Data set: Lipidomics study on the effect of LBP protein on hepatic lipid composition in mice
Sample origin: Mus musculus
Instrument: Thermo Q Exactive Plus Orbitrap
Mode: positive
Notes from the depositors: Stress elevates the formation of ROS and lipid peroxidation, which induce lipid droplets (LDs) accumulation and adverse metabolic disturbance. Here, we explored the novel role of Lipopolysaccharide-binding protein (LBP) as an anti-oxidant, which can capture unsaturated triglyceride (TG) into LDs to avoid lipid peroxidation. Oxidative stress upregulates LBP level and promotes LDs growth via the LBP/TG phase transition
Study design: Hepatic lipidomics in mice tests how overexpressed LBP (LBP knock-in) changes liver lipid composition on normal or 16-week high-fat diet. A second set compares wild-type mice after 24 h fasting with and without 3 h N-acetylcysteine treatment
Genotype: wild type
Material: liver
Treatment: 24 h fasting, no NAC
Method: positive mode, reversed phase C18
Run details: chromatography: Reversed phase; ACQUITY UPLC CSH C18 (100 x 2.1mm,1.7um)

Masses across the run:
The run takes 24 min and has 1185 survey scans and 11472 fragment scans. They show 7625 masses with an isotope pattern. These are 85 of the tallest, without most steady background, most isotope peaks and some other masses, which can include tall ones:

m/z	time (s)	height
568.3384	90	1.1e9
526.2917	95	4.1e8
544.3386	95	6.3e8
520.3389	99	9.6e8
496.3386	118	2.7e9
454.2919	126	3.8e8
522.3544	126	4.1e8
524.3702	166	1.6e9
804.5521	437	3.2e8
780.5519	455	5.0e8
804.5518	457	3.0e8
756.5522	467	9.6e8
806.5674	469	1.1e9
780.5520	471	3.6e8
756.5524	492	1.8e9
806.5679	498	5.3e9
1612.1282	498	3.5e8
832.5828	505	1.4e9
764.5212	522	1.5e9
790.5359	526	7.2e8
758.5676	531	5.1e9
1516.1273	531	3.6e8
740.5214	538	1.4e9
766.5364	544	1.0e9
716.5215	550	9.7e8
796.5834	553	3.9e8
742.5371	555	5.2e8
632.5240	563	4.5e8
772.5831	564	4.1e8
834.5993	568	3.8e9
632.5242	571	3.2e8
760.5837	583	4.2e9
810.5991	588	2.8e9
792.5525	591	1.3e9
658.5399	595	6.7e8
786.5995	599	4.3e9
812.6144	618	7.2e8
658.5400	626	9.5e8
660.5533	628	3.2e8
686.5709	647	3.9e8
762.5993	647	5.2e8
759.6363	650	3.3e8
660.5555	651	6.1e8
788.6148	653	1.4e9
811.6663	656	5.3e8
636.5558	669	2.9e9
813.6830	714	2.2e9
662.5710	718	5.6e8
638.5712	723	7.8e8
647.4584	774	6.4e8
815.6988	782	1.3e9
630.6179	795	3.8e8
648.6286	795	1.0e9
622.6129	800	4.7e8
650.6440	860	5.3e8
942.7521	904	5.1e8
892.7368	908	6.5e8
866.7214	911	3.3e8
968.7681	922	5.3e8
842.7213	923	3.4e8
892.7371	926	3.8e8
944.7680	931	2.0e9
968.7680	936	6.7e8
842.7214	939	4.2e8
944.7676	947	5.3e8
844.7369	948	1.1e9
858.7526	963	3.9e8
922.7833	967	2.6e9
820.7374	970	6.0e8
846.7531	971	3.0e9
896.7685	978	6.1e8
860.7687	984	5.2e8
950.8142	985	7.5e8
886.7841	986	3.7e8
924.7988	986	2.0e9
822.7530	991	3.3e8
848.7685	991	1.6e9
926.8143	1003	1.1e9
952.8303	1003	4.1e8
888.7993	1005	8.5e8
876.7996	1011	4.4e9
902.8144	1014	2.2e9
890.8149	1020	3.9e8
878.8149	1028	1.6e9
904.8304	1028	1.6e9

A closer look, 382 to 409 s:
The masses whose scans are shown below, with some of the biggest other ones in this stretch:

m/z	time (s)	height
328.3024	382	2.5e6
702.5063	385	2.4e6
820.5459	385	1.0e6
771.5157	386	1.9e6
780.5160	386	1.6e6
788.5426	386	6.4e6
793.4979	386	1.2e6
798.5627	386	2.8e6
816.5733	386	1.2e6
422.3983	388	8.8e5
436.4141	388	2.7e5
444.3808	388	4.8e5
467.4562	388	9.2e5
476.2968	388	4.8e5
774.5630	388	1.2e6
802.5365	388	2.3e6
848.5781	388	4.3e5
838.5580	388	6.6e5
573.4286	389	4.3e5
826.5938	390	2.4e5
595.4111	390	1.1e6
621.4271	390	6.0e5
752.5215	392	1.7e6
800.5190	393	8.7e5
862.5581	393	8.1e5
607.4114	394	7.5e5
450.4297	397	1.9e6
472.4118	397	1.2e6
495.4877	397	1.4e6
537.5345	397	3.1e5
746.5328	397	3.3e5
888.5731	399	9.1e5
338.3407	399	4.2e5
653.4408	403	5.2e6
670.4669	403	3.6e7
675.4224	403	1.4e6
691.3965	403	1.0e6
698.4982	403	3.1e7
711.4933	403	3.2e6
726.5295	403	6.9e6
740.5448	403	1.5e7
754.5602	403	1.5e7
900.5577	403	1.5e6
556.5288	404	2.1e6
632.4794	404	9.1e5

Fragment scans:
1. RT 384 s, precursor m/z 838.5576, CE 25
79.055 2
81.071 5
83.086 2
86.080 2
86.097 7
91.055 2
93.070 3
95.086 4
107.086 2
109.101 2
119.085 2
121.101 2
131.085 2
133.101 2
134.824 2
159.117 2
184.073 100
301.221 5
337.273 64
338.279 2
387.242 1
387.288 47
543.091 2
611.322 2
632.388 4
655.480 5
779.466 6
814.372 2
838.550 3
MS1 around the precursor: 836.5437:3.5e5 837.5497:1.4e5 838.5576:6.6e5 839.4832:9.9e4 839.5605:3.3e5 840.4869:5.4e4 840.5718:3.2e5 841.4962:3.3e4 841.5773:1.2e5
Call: Ion C46H81NO10P+, likely [M+H]+ of C46H80NO10P; structure open. Likely class: Glycerophospholipids.
Peaks:
387.288 C25H39O3+
184.073 C5H15NO4P+
86.097 C5H12N+
81.071 C6H9+

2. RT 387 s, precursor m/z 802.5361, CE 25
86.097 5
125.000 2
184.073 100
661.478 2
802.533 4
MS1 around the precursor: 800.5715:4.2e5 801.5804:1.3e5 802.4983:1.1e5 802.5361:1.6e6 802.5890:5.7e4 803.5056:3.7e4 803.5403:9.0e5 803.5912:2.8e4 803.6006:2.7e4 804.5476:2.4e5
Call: Ion C46H77NO8P+, likely [M+H]+ of C46H76NO8P; structure open. Likely class: Glycerophospholipids.
Peaks:
802.533 C46H77NO8P+ precursor
184.073 C5H15NO4P+
86.097 C5H12N+

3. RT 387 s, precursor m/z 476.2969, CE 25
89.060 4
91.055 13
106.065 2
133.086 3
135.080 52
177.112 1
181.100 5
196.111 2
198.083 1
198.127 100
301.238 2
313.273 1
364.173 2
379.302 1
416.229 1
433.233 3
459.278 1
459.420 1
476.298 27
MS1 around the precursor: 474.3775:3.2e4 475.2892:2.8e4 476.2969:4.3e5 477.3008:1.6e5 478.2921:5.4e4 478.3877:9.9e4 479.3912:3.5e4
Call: Fragments with one fitting formula: 91.055 C7H7+. Candidate ion formulas, none certain: C25H43NNaO6+ 0.12.

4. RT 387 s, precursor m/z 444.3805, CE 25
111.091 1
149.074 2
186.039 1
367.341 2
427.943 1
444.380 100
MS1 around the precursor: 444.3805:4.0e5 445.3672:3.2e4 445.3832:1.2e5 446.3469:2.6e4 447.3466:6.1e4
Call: Tentative composition C27H51NNaO2+. This ion alone may not settle the call.

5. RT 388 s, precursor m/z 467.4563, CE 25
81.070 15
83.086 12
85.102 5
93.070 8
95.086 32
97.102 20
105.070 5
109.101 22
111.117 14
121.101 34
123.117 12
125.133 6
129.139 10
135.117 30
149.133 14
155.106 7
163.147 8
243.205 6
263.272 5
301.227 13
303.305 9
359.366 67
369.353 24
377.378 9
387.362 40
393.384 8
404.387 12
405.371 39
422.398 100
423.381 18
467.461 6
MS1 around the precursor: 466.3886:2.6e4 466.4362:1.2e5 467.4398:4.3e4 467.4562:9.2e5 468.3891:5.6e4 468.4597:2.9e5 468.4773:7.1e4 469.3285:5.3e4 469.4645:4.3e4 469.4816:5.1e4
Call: Tentative composition C29H59N2O2+. This ion alone may not settle the call.
Peaks:
467.461 C29H59N2O2+ precursor
422.398 C27H52NO2+
393.384 C25H49N2O+
377.378 C26H49O+
359.366 C26H47+
155.106 C9H15O2+
149.133 C11H17+
135.117 C10H15+
129.139 C7H17N2+
125.133 C9H17+
123.117 C9H15+
121.101 C9H13+
111.117 C8H15+
109.101 C8H13+
105.070 C8H9+
97.102 C7H13+
95.086 C7H11+
93.070 C7H9+
85.102 C6H13+
83.086 C6H11+
81.070 C6H9+

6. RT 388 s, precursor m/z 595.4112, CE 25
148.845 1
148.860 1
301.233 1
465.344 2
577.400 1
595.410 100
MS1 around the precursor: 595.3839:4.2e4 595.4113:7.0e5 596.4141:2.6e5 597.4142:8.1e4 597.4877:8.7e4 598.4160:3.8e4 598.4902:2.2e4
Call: Ion C31H60N2NaO5S+, likely [M+Na]+ of C31H60N2O5S; structure open. Likely class: Fatty Acyls. This ion alone may not settle the call.
Peaks:
595.410 C31H60N2NaO5S+ precursor
577.400 C31H58N2NaO4S+
301.233 C16H33N2OS+

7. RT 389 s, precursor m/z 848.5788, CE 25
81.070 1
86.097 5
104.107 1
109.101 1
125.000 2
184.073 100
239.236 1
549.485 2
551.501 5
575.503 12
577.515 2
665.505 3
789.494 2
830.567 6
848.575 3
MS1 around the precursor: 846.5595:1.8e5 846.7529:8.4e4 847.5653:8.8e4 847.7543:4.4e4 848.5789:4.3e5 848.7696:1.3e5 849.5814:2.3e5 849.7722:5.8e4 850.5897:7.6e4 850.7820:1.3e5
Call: Ion C48H83NO9P+, likely [M+H]+ of C48H82NO9P; structure open. Likely class: Glycerophospholipids.
Peaks:
848.575 C48H83NO9P+ precursor
575.503 C37H67O4+
184.073 C5H15NO4P+
86.097 C5H12N+

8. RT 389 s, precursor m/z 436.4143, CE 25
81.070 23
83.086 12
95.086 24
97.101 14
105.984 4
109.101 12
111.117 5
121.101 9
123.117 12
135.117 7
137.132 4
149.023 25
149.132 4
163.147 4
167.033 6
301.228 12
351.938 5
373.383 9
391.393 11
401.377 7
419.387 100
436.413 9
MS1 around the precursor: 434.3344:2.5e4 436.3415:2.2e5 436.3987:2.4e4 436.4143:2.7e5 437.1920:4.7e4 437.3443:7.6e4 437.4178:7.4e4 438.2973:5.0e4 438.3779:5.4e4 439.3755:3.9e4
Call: Ion formula C28H54NO2+; adduct and structure open.
Peaks:
436.413 C28H54NO2+ precursor
419.387 C28H51O2+
401.377 C28H49O+
391.393 C27H51O+
373.383 C27H49+
149.132 C11H17+
137.132 C10H17+
135.117 C10H15+
123.117 C9H15+
121.101 C9H13+
111.117 C8H15+
109.101 C8H13+
97.101 C7H13+
95.086 C7H11+
83.086 C6H11+
81.070 C6H9+

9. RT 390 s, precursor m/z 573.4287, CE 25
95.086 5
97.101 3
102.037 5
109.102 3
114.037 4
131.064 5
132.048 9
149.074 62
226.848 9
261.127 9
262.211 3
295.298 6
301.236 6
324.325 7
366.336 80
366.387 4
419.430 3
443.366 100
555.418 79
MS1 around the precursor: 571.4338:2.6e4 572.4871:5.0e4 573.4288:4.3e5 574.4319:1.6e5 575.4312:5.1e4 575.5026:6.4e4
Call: Elutes with scan 6, and together they fit one molecule, C31H60N2O5S, as [M+Na]+ there and [M+H]+ here. The ion is then C31H61N2O5S+.
Chance of each structure for C31H60N2O5S [M+H]+:
CCCCCCCCCCCCCCCCCCCC(=O)SCCNC(=O)CCNC(=O)C(O)C(C)(C)CO (in silico) (0.21)
something else (0.79)
Peaks:
555.418 C31H59N2O4S+
149.074 C5H13N2OS+
132.048 C5H10NOS+
131.064 C5H11N2S+
114.037 C5H8NS+
102.037 C4H8NS+
95.086 C7H11+

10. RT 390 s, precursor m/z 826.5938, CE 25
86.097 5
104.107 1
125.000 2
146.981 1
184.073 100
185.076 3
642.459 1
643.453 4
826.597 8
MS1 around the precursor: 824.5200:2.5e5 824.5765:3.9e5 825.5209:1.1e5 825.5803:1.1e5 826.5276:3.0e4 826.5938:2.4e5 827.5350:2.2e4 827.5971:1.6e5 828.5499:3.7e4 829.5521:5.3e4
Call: Likely the lipid PC 38:4;O (C46H84NO9P, [M+H]+).
Peaks:
826.597 C46H85NO9P+ precursor
184.073 C5H15NO4P+
86.097 C5H12N+

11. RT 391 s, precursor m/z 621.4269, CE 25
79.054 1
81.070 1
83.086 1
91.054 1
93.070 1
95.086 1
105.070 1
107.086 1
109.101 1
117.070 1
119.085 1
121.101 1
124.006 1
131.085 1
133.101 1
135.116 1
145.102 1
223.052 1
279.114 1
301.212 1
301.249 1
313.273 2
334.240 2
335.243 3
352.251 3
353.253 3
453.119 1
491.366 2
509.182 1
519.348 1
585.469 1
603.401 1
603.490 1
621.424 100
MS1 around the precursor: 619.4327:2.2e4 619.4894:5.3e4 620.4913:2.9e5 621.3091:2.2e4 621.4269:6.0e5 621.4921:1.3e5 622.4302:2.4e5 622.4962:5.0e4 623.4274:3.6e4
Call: Fragments with one fitting formula: 145.102 C11H13+, 133.101 C10H13+, 131.085 C10H11+, 121.101 C9H13+, 119.085 C9H11+, 117.070 C9H9+, 109.101 C8H13+, 107.086 C8H11+, 105.070 C8H9+, 95.086 C7H11+, 93.070 C7H9+, 91.054 C7H7+, 83.086 C6H11+, 81.070 C6H9+, 79.054 C6H7+.

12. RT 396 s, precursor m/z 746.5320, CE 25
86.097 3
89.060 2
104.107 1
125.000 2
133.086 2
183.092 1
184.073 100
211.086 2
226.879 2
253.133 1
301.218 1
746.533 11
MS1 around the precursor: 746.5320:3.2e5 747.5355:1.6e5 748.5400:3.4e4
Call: Lipid PC 32:2;O (C40H76NO9P, [M+H]+); chains and positions are not fixed.
Peaks:
746.533 C40H77NO9P+ precursor
184.073 C5H15NO4P+

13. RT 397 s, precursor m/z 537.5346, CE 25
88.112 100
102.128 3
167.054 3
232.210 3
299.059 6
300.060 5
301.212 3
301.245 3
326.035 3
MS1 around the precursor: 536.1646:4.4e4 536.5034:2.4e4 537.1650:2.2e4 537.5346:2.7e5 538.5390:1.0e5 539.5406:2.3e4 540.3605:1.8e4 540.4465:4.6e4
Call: Fragments with one fitting formula: 88.112 C5H14N+. Candidate ion formulas, none certain: C34H69N2O2+ 0.37.

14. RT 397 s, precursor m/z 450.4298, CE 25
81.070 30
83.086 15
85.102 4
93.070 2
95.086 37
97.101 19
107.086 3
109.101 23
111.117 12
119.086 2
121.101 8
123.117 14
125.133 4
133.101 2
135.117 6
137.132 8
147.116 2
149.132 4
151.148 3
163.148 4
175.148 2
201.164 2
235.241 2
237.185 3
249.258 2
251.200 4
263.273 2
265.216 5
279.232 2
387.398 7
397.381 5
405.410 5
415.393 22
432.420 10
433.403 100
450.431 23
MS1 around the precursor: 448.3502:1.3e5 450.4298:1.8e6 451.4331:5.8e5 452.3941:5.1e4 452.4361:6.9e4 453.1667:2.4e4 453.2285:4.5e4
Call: Ion formula C29H56NO2+; adduct and structure open.
Peaks:
450.431 C29H56NO2+ precursor
433.403 C29H53O2+
432.420 C29H54NO+
415.393 C29H51O+
405.410 C28H53O+
387.398 C28H51+
265.216 C17H29O2+
251.200 C16H27O2+
163.148 C12H19+
149.132 C11H17+
137.132 C10H17+
135.117 C10H15+
123.117 C9H15+
121.101 C9H13+
111.117 C8H15+
109.101 C8H13+
97.101 C7H13+
95.086 C7H11+
83.086 C6H11+
81.070 C6H9+

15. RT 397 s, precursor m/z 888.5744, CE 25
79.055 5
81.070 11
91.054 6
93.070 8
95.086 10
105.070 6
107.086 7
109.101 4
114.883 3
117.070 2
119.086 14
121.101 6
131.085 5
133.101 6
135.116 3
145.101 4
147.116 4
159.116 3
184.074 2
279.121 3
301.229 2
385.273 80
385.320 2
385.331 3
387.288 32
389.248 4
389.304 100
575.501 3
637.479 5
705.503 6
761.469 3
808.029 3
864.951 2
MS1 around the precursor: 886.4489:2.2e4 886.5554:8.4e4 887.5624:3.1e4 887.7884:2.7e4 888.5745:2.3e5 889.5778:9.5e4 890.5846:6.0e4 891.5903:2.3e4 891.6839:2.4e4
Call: Ion formula C50H83NO10P+; adduct and structure open. Likely class: Glycerophospholipids.
Peaks:
705.503 C45H70O4P+
389.304 C25H41O3+
147.116 C11H15+
145.101 C11H13+
133.101 C10H13+
131.085 C10H11+
121.101 C9H13+
119.086 C9H11+
109.101 C8H13+
107.086 C8H11+
105.070 C8H9+
95.086 C7H11+
93.070 C7H9+
91.054 C7H7+
81.070 C6H9+
79.055 C6H7+

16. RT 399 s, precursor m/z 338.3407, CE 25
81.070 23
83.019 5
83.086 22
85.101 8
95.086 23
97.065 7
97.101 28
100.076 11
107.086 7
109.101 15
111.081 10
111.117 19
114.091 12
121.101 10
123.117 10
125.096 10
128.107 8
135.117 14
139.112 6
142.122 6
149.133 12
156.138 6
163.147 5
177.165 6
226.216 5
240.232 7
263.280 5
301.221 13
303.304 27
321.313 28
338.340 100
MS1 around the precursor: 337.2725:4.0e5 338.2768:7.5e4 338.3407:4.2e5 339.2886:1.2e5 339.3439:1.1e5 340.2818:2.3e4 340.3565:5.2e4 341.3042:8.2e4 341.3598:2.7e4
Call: C22H43NO, [M+H]+, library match (level 2). SMILES NCCCCCCCCCCCCCCCC(=O)C1CCCCC1 The spectrum does not separate it from FA 22:1 amide.
Peaks:
338.340 C22H44NO+ precursor
303.304 C22H39+
149.133 C11H17+
142.122 C8H16NO+
135.117 C10H15+
128.107 C7H14NO+
125.096 C8H13O+
123.117 C9H15+
121.101 C9H13+
114.091 C6H12NO+
111.117 C8H15+
111.081 C7H11O+
109.101 C8H13+
107.086 C8H11+
100.076 C5H10NO+
97.101 C7H13+
97.065 C6H9O+
95.086 C7H11+
85.101 C6H13+
83.086 C6H11+
81.070 C6H9+

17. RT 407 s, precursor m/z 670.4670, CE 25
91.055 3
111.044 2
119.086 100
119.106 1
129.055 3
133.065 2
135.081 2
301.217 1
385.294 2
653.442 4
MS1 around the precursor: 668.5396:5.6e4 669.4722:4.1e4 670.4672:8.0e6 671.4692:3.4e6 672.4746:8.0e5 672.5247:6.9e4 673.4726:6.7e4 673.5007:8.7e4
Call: Tentative composition C40H64NO7+.
Peaks:
119.086 C9H11+

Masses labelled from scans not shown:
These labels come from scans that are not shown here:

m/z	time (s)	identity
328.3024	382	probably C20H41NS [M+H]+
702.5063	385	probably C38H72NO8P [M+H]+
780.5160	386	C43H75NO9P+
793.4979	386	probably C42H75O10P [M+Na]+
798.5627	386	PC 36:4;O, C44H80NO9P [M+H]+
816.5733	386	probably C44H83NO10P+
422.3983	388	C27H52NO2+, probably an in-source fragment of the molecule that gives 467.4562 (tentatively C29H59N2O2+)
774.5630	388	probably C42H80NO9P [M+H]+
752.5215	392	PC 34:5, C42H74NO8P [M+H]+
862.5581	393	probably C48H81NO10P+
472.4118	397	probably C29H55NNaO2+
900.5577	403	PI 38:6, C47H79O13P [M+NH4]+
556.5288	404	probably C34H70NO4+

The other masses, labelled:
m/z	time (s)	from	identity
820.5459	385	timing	probably [M+Na]+ of the molecule that gives 798.5627 (PC 36:4;O)
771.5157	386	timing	probably [M+H]+ of the molecule that gives 793.4979 (C42H75O10P)
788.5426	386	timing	probably [M+NH4]+ of the molecule that gives 793.4979 (C42H75O10P)
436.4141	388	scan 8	C28H54NO2+
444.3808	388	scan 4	tentatively C27H51NNaO2+
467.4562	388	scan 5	tentatively C29H59N2O2+
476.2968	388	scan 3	unknown
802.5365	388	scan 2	probably C46H76NO8P [M+H]+
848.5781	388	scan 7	probably C48H82NO9P [M+H]+
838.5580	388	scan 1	probably C46H80NO10P [M+H]+
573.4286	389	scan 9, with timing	probably [M+H]+ of the molecule that gives 595.4111 (C31H60N2O5S)
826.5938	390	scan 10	likely PC 38:4;O, C46H84NO9P [M+H]+
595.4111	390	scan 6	probably C31H60N2O5S [M+Na]+
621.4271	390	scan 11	unknown
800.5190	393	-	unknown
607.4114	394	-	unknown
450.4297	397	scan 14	C29H56NO2+
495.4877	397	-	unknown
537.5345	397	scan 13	unknown
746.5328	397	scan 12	PC 32:2;O, C40H76NO9P [M+H]+
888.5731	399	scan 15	C50H83NO10P+
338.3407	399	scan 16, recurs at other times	putatively NCCCCCCCCCCCCCCCC(=O)C1CCCCC1 or an isomer, C22H43NO [M+H]+ (perhaps background, or a peak's tail)
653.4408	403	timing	probably [M+H]+ of the molecule that gives 670.4669 (tentatively C40H60O7)
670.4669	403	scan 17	tentatively C40H64NO7+, which with 653.4408, 675.4224 and 691.3965 fits [M+NH4]+ of C40H60O7
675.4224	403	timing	probably [M+Na]+ of the molecule that gives 670.4669 (tentatively C40H60O7)
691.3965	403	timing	probably [M+K]+ of the molecule that gives 670.4669 (tentatively C40H60O7)
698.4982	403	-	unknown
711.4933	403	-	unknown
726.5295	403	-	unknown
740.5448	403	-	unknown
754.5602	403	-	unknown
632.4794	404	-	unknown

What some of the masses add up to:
- At 386 s, 2 masses probably come from one molecule, PC 36:4;O (C44H80NO9P): 798.5627 [M+H]+ and 820.5459 [M+Na]+.
- At 386 s, 3 masses probably come from one molecule, C42H75O10P: 793.4979 [M+Na]+, 771.5157 [M+H]+ and 788.5426 [M+NH4]+.
- At 390 s, 2 masses probably come from one molecule, C31H60N2O5S: 595.4111 [M+Na]+ and 573.4286 [M+H]+.
- At 403 s, 4 masses probably come from one molecule, C40H60O7: 670.4669 [M+NH4]+, 653.4408 [M+H]+, 675.4224 [M+Na]+ and 691.3965 [M+K]+.